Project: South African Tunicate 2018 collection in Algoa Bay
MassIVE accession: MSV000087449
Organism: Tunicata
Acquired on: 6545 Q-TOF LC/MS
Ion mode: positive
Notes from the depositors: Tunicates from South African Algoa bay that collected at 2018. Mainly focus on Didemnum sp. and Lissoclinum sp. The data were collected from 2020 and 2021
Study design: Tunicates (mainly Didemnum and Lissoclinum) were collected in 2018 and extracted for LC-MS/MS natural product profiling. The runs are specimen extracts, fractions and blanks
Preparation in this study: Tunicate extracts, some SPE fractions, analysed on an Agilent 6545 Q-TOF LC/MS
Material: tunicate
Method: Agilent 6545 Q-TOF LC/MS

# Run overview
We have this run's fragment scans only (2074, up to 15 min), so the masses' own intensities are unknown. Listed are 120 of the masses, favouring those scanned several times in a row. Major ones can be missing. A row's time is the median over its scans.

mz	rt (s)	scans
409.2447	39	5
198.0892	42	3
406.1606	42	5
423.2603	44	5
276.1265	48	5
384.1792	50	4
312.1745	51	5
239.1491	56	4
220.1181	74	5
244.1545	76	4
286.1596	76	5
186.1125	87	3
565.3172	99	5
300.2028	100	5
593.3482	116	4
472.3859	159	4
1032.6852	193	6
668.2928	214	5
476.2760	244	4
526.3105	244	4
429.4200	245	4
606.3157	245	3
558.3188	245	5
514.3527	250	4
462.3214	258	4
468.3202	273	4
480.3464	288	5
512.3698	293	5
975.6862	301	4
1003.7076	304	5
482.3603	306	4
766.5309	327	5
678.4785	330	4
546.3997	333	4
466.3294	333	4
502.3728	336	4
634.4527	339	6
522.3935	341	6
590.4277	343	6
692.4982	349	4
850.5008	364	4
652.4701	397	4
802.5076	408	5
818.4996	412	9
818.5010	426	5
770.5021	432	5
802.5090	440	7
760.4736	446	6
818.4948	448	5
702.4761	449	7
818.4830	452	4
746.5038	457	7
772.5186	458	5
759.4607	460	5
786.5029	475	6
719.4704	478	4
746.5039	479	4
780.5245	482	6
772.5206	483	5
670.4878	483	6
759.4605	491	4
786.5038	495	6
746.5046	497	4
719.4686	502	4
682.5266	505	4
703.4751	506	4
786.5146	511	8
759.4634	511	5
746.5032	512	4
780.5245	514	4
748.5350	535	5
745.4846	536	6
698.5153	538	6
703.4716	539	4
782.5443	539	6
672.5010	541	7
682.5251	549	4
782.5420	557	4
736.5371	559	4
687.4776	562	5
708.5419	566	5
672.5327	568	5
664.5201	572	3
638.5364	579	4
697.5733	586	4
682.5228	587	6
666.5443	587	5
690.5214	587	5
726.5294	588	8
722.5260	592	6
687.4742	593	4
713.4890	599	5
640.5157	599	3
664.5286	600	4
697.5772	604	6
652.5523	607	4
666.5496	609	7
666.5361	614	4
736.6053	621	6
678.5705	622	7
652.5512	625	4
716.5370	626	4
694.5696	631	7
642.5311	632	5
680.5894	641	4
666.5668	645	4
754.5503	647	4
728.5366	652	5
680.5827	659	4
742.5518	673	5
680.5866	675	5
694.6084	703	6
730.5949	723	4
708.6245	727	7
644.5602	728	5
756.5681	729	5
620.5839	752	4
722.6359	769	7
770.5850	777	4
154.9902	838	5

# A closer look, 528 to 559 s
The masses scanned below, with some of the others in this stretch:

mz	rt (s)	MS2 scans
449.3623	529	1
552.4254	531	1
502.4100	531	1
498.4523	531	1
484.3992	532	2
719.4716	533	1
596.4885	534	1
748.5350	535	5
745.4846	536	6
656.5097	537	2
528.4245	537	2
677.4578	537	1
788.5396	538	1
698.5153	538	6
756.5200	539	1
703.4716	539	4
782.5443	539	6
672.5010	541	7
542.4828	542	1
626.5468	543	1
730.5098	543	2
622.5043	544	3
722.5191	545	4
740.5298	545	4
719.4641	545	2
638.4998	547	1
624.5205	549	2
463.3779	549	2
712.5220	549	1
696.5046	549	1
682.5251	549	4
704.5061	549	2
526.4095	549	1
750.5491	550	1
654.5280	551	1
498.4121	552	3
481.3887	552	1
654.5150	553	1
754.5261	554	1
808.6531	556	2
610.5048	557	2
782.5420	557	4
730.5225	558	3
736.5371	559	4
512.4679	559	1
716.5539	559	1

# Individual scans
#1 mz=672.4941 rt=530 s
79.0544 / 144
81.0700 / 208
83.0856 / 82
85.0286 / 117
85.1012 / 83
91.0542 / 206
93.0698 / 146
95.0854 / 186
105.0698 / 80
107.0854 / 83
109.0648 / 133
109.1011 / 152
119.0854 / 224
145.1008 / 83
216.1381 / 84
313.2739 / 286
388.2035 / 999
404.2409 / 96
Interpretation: Fragments with one fitting formula: 145.1008 C11H13+, 119.0854 C9H11+, 109.1011 C8H13+, 107.0854 C8H11+, 105.0698 C8H9+, 95.0854 C7H11+, 93.0698 C7H9+, 91.0542 C7H7+, 85.1012 C6H13+, 85.0286 C4H5O2+, 83.0856 C6H11+, 81.0700 C6H9+, 79.0544 C6H7+. Formula: undetermined. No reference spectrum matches.

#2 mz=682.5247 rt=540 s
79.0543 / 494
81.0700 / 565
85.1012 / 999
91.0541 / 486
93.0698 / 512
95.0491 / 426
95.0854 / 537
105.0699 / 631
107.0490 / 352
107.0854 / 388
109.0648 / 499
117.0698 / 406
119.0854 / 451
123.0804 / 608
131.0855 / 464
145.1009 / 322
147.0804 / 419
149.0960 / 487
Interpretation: Tentative formulas, best first: C39H72NO8+, score 0.59. If C39H72NO8+: fragments: 149.0960 C10H13O+, 147.0804 C10H11O+, 145.1009 C11H13+, 131.0855 C10H11+, 123.0804 C8H11O+, 119.0854 C9H11+, 117.0698 C9H9+, 109.0648 C7H9O+, 107.0854 C8H11+, 107.0490 C7H7O+, 105.0699 C8H9+, 95.0854 C7H11+, 95.0491 C6H7O+, 93.0698 C7H9+, 91.0541 C7H7+, 85.1012 C6H13+, 81.0700 C6H9+, 79.0543 C6H7+. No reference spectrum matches.

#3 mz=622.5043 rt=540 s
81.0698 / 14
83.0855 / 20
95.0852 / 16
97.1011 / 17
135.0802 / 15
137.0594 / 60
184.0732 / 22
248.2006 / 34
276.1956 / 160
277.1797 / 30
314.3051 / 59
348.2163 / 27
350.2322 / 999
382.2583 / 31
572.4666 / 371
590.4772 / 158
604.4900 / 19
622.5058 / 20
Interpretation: Composition C37H68NO6+; not identified further.
Peak formulas, by exact mass: 622.5058 = precursor; 590.4772 = C36H64NO5+; 572.4666 = C36H62NO4+; 350.2322 = C20H32NO4+; 314.3051 = C19H40NO2+; 276.1956 = C17H26NO2+; 137.0594 = C8H9O2+

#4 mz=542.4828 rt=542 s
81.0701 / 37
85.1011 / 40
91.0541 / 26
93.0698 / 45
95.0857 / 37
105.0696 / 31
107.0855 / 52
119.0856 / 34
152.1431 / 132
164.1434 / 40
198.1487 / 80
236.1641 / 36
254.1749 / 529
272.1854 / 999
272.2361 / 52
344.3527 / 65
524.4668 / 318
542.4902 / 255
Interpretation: Fragments with one fitting formula: 152.1431 C10H18N+, 107.0855 C8H11+. Formula: undetermined. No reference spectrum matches.

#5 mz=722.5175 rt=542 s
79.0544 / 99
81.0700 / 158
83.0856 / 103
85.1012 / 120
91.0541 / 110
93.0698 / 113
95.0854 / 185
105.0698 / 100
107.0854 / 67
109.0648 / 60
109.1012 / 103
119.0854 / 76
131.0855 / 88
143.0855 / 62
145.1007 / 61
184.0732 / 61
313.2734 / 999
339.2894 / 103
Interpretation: Fragments with one fitting formula: 145.1007 C11H13+, 143.0855 C11H11+, 131.0855 C10H11+, 119.0854 C9H11+, 109.1012 C8H13+, 107.0854 C8H11+, 105.0698 C8H9+, 95.0854 C7H11+, 93.0698 C7H9+, 91.0541 C7H7+, 85.1012 C6H13+, 83.0856 C6H11+, 81.0700 C6H9+, 79.0544 C6H7+. Tentative formulas, best first: C41H72NO9+, score 0.25. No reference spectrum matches.

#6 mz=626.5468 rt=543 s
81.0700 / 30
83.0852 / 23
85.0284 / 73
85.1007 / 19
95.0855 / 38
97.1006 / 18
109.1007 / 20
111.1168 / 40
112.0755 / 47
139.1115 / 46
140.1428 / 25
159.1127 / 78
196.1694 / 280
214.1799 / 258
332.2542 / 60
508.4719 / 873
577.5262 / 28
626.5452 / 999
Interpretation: Tentative formulas, best first: C36H72N3O5+, score 0.53. If C36H72N3O5+: fragment formulas: 508.4719 C32H62NO3+, 332.2542 C16H34N3O4+, 214.1799 C12H24NO2+, 196.1694 C12H22NO+, 159.1127 C7H15N2O2+, 139.1115 C9H15O+, 112.0755 C6H10NO+, 111.1168 C8H15+, 95.0855 C7H11+, 85.0284 C4H5O2+. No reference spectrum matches.

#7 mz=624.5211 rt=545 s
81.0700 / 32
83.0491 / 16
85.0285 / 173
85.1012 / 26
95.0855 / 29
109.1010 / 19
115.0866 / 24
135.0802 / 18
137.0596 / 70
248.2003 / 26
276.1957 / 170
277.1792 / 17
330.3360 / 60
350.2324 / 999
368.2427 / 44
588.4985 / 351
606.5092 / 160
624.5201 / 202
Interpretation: Tentative composition C37H70NO6+.

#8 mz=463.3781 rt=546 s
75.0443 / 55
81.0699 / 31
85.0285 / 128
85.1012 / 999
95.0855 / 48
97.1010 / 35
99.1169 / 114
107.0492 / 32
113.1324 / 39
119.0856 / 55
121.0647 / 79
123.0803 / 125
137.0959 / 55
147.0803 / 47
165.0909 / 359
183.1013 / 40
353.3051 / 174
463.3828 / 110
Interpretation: Tentative composition C29H51O4+.
Peak formulas, by exact mass: 463.3828 = precursor; 353.3051 = C22H41O3+; 183.1013 = C10H15O3+; 165.0909 = C10H13O2+; 147.0803 = C10H11O+; 137.0959 = C9H13O+; 123.0803 = C8H11O+; 121.0647 = C8H9O+; 119.0856 = C9H11+; 99.1169 = C7H15+; 95.0855 = C7H11+; 85.1012 = C6H13+; 85.0285 = C4H5O2+; 75.0443 = C3H7O2+

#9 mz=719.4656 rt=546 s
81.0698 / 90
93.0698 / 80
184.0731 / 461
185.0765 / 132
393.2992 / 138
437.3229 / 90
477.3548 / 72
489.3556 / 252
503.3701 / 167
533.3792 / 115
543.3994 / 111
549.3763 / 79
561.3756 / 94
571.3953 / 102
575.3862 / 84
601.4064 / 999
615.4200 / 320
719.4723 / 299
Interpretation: Fragments with one fitting formula: 93.0698 C7H9+, 81.0698 C6H9+. Formula: undetermined. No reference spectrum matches.

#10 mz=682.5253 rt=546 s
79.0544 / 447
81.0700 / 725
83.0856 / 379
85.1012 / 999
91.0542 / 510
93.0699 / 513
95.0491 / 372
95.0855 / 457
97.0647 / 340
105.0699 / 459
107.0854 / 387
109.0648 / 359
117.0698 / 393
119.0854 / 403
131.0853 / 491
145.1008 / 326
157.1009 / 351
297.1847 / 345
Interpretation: Tentative formulas, best first: C39H72NO8+, score 0.56. If C39H72NO8+: fragments: 297.1847 C20H25O2+, 157.1009 C12H13+, 145.1008 C11H13+, 131.0853 C10H11+, 119.0854 C9H11+, 117.0698 C9H9+, 109.0648 C7H9O+, 107.0854 C8H11+, 105.0699 C8H9+, 97.0647 C6H9O+, 95.0855 C7H11+, 95.0491 C6H7O+, 93.0699 C7H9+, 91.0542 C7H7+, 85.1012 C6H13+, 83.0856 C6H11+, 81.0700 C6H9+, 79.0544 C6H7+. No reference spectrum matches.

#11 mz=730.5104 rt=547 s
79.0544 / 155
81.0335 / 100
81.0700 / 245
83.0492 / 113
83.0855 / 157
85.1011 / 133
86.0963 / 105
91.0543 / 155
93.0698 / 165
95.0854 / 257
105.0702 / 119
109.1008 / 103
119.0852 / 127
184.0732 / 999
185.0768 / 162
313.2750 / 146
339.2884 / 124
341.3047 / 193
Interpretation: Fragments with one fitting formula: 119.0852 C9H11+, 109.1008 C8H13+, 105.0702 C8H9+, 95.0854 C7H11+, 93.0698 C7H9+, 91.0543 C7H7+, 86.0963 C5H12N+, 85.1011 C6H13+, 83.0855 C6H11+, 81.0700 C6H9+, 79.0544 C6H7+. Formula: undetermined. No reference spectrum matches.

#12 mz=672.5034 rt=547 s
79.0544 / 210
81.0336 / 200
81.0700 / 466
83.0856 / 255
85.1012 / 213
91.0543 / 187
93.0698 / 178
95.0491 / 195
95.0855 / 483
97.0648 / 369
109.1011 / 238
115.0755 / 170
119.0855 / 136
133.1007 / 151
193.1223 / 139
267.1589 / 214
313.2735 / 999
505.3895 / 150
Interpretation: Likely formula C37H66O9 ([M+NH4]+, ion C37H70NO9+).
Peak formulas, by exact mass: 313.2735 = C19H37O3+; 267.1589 = C15H23O4+; 193.1223 = C12H17O2+; 133.1007 = C10H13+; 119.0855 = C9H11+; 115.0755 = C6H11O2+; 109.1011 = C8H13+; 97.0648 = C6H9O+; 95.0855 = C7H11+; 95.0491 = C6H7O+; 93.0698 = C7H9+; 91.0543 = C7H7+; 85.1012 = C6H13+; 83.0856 = C6H11+; 81.0700 = C6H9+; 81.0336 = C5H5O+; 79.0544 = C6H7+

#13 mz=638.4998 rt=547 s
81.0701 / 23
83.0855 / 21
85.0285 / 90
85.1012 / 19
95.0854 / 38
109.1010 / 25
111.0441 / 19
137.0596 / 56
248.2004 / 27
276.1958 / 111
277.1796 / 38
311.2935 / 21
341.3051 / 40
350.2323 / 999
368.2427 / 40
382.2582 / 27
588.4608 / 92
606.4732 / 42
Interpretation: Tentative composition C37H68NO7+.
Peak formulas, by exact mass: 606.4732 = C36H64NO6+; 588.4608 = C36H62NO5+; 350.2323 = C20H32NO4+; 341.3051 = C21H41O3+; 276.1958 = C17H26NO2+; 137.0596 = C8H9O2+; 85.0285 = C4H5O2+

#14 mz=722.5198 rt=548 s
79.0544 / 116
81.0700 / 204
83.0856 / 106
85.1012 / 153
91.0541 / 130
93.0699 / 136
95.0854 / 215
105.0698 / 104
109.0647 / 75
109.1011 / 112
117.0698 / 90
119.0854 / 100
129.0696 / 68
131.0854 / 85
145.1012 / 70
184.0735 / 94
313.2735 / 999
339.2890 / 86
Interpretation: Fragments with one fitting formula: 145.1012 C11H13+, 131.0854 C10H11+, 129.0696 C10H9+, 119.0854 C9H11+, 117.0698 C9H9+, 109.1011 C8H13+, 105.0698 C8H9+, 95.0854 C7H11+, 93.0699 C7H9+, 91.0541 C7H7+, 85.1012 C6H13+, 83.0856 C6H11+, 81.0700 C6H9+, 79.0544 C6H7+. Tentative formulas, best first: C41H72NO9+, score 0.40. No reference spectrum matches.

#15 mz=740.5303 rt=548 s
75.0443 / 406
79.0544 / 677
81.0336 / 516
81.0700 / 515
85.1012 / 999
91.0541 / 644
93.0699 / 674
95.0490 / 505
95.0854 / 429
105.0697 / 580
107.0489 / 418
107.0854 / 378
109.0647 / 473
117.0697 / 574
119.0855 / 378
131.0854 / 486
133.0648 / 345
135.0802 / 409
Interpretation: Fragments with one fitting formula: 131.0854 C10H11+, 119.0855 C9H11+, 117.0697 C9H9+, 107.0854 C8H11+, 105.0697 C8H9+, 95.0854 C7H11+, 93.0699 C7H9+, 91.0541 C7H7+, 85.1012 C6H13+, 81.0700 C6H9+, 79.0544 C6H7+, 75.0443 C3H7O2+. Tentative formulas, best first: C41H74NO10+, score 0.32. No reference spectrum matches.

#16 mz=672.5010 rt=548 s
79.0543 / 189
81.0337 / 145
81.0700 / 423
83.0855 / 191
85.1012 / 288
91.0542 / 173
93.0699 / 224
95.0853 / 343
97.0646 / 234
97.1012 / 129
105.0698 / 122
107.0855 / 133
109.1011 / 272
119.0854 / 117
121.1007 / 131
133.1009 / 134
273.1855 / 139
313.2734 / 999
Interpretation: Likely formula C37H66O9 ([M+NH4]+, ion C37H70NO9+).
Peak formulas, by exact mass: 313.2734 = C19H37O3+; 273.1855 = C18H25O2+; 133.1009 = C10H13+; 121.1007 = C9H13+; 119.0854 = C9H11+; 109.1011 = C8H13+; 107.0855 = C8H11+; 105.0698 = C8H9+; 97.1012 = C7H13+; 97.0646 = C6H9O+; 95.0853 = C7H11+; 93.0699 = C7H9+; 91.0542 = C7H7+; 85.1012 = C6H13+; 83.0855 = C6H11+; 81.0700 = C6H9+; 81.0337 = C5H5O+; 79.0543 = C6H7+

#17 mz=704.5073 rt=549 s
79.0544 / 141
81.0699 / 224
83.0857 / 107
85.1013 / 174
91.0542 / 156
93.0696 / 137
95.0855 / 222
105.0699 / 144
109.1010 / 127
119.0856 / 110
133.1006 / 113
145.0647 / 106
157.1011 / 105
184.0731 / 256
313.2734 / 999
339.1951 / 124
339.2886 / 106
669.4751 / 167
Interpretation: Fragments with one fitting formula: 157.1011 C12H13+, 133.1006 C10H13+, 119.0856 C9H11+, 109.1010 C8H13+, 105.0699 C8H9+, 95.0855 C7H11+, 93.0696 C7H9+, 91.0542 C7H7+, 85.1013 C6H13+, 83.0857 C6H11+, 81.0699 C6H9+, 79.0544 C6H7+. Tentative formulas, best first: C41H70NO8+, score 0.37. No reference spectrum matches.

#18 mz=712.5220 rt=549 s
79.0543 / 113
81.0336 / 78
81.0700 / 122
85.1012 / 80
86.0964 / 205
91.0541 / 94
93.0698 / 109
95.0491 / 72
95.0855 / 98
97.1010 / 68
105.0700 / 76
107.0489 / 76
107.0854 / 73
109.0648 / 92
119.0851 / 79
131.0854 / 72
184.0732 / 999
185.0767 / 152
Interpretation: Fragments with one fitting formula: 131.0854 C10H11+, 119.0851 C9H11+, 107.0854 C8H11+, 105.0700 C8H9+, 97.1010 C7H13+, 95.0855 C7H11+, 93.0698 C7H9+, 91.0541 C7H7+, 86.0964 C5H12N+, 85.1012 C6H13+, 81.0700 C6H9+, 79.0543 C6H7+. Formula: undetermined. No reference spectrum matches.

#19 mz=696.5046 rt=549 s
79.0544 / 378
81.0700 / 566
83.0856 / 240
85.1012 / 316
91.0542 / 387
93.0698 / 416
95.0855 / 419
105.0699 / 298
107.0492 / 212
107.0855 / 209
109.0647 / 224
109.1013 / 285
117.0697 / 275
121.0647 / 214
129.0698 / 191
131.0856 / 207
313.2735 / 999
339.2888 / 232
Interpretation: Fragments with one fitting formula: 131.0856 C10H11+, 129.0698 C10H9+, 117.0697 C9H9+, 109.1013 C8H13+, 107.0855 C8H11+, 105.0699 C8H9+, 95.0855 C7H11+, 93.0698 C7H9+, 91.0542 C7H7+, 85.1012 C6H13+, 83.0856 C6H11+, 81.0700 C6H9+, 79.0544 C6H7+. Tentative formulas, best first: C39H70NO9+, score 0.43. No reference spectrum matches.

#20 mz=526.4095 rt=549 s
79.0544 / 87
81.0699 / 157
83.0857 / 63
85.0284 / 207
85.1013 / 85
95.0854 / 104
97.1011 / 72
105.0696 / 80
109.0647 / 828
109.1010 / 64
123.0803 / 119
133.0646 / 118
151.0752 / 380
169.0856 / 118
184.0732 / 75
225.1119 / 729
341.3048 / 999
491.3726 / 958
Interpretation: Tentative composition C30H56NO6+.
Peak formulas, by exact mass: 491.3726 = C30H51O5+; 341.3048 = C21H41O3+; 225.1119 = C12H17O4+; 169.0856 = C9H13O3+; 151.0752 = C9H11O2+; 133.0646 = C9H9O+; 123.0803 = C8H11O+; 109.1010 = C8H13+; 109.0647 = C7H9O+; 105.0696 = C8H9+; 97.1011 = C7H13+; 95.0854 = C7H11+; 85.1013 = C6H13+; 85.0284 = C4H5O2+; 83.0857 = C6H11+; 81.0699 = C6H9+; 79.0544 = C6H7+

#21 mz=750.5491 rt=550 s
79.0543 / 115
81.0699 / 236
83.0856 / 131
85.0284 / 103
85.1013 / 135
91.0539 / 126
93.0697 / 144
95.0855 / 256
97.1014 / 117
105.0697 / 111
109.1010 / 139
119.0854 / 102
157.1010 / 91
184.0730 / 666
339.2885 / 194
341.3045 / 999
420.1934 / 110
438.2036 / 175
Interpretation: Fragments with one fitting formula: 157.1010 C12H13+, 119.0854 C9H11+, 109.1010 C8H13+, 105.0697 C8H9+, 97.1014 C7H13+, 95.0855 C7H11+, 93.0697 C7H9+, 91.0539 C7H7+, 85.1013 C6H13+, 85.0284 C4H5O2+, 83.0856 C6H11+, 81.0699 C6H9+, 79.0543 C6H7+. Formula: undetermined. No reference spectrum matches.

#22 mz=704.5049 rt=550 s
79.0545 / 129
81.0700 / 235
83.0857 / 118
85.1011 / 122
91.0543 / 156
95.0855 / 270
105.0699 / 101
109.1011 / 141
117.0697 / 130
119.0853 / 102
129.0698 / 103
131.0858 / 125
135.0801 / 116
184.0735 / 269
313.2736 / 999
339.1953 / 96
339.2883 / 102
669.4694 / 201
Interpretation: Losses from the precursor: H2O + NH3 to 669.4694. Fragments with one fitting formula: 131.0858 C10H11+, 129.0698 C10H9+, 119.0853 C9H11+, 117.0697 C9H9+, 109.1011 C8H13+, 105.0699 C8H9+, 95.0855 C7H11+, 91.0543 C7H7+, 85.1011 C6H13+, 83.0857 C6H11+, 81.0700 C6H9+, 79.0545 C6H7+. Tentative formulas, best first: C41H70NO8+, score 0.19. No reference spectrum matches.

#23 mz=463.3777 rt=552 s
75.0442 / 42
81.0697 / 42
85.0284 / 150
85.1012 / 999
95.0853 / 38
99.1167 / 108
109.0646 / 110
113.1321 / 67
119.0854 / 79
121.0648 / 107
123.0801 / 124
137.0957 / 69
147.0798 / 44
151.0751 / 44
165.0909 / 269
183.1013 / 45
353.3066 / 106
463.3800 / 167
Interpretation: Tentative composition C29H51O4+.
Peak formulas, by exact mass: 463.3800 = precursor; 353.3066 = C22H41O3+; 183.1013 = C10H15O3+; 165.0909 = C10H13O2+; 151.0751 = C9H11O2+; 147.0798 = C10H11O+; 137.0957 = C9H13O+; 123.0801 = C8H11O+; 121.0648 = C8H9O+; 119.0854 = C9H11+; 113.1321 = C8H17+; 109.0646 = C7H9O+; 99.1167 = C7H15+; 85.1012 = C6H13+; 85.0284 = C4H5O2+; 81.0697 = C6H9+; 75.0442 = C3H7O2+

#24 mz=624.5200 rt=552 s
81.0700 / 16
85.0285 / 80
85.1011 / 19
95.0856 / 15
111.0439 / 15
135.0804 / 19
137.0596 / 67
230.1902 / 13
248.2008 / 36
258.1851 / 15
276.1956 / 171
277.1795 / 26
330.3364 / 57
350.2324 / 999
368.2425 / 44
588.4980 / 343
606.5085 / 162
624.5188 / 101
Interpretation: Tentative composition C37H70NO6+. Much of the strong signal is not assigned to this ion.

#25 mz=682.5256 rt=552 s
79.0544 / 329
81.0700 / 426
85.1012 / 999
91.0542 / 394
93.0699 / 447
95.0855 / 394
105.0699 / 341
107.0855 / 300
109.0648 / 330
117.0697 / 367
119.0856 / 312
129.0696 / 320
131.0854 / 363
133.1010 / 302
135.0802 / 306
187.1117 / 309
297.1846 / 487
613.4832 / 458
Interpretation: Tentative formulas, best first: C39H72NO8+, score 0.55. If C39H72NO8+: fragments: 297.1846 C20H25O2+, 187.1117 C13H15O+, 135.0802 C9H11O+, 133.1010 C10H13+, 131.0854 C10H11+, 129.0696 C10H9+, 119.0856 C9H11+, 117.0697 C9H9+, 109.0648 C7H9O+, 107.0855 C8H11+, 105.0699 C8H9+, 95.0855 C7H11+, 93.0699 C7H9+, 91.0542 C7H7+, 85.1012 C6H13+, 81.0700 C6H9+, 79.0544 C6H7+. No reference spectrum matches.

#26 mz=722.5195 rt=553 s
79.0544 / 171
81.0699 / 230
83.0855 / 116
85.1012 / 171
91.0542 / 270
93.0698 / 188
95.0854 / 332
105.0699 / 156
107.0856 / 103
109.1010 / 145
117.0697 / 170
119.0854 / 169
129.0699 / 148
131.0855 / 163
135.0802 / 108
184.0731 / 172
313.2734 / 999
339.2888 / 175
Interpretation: Fragments with one fitting formula: 131.0855 C10H11+, 129.0699 C10H9+, 119.0854 C9H11+, 117.0697 C9H9+, 109.1010 C8H13+, 107.0856 C8H11+, 105.0699 C8H9+, 95.0854 C7H11+, 93.0698 C7H9+, 91.0542 C7H7+, 85.1012 C6H13+, 83.0855 C6H11+, 81.0699 C6H9+, 79.0544 C6H7+. Tentative formulas, best first: C41H72NO9+, score 0.40. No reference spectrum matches.

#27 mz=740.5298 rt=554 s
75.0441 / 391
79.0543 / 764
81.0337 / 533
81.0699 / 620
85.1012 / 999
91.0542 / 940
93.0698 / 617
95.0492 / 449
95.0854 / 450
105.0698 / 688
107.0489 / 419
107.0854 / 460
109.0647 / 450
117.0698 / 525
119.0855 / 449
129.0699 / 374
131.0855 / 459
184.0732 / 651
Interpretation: Fragments with one fitting formula: 131.0855 C10H11+, 129.0699 C10H9+, 119.0855 C9H11+, 117.0698 C9H9+, 107.0854 C8H11+, 105.0698 C8H9+, 95.0854 C7H11+, 93.0698 C7H9+, 91.0542 C7H7+, 85.1012 C6H13+, 81.0699 C6H9+, 81.0337 C5H5O+, 79.0543 C6H7+, 75.0441 C3H7O2+. Tentative formulas, best first: C41H74NO10+, score 0.35. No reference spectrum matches.

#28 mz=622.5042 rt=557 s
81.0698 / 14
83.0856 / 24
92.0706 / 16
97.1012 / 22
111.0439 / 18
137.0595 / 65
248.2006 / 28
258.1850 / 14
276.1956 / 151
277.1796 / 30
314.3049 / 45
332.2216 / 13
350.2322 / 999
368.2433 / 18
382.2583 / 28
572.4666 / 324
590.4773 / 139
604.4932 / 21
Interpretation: Composition C37H68NO6+; not identified further.
Peak formulas, by exact mass: 590.4773 = C36H64NO5+; 572.4666 = C36H62NO4+; 350.2322 = C20H32NO4+; 314.3049 = C19H40NO2+; 276.1956 = C17H26NO2+; 137.0595 = C8H9O2+

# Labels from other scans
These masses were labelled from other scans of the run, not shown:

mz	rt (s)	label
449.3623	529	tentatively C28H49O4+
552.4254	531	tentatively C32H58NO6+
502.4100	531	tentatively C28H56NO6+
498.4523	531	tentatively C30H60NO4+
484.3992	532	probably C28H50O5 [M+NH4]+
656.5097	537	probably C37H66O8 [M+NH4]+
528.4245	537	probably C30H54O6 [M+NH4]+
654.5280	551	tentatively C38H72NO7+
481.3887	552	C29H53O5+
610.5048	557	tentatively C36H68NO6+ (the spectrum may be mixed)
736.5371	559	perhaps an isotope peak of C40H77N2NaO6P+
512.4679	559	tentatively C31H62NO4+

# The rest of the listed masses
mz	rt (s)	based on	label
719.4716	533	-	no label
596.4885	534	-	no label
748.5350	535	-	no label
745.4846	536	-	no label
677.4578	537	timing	probably [M+Na]+ of the molecule that gives 672.5010 (C37H66O9)
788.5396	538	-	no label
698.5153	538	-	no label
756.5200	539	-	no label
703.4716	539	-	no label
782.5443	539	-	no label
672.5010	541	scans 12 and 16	probably C37H66O9 [M+NH4]+
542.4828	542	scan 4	no label
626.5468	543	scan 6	no label
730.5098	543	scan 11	no label
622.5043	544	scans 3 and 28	C37H68NO6+
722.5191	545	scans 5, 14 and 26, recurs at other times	no label (perhaps background, or a peak's tail)
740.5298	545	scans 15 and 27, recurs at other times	no label (perhaps background, or a peak's tail)
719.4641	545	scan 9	no label
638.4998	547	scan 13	tentatively C37H68NO7+
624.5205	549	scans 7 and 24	tentatively C37H70NO6+
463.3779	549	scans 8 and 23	tentatively C29H51O4+
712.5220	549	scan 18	no label
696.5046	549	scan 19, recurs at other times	no label (perhaps background, or a peak's tail)
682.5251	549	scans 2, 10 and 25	no label
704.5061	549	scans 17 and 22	no label
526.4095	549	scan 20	tentatively C30H56NO6+
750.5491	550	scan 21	no label
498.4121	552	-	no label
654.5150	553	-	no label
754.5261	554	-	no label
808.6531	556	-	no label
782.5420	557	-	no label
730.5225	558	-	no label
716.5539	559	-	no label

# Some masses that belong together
- At 541 s, 2 masses probably come from one molecule, C37H66O9: 672.5010 [M+NH4]+ and 677.4578 [M+Na]+.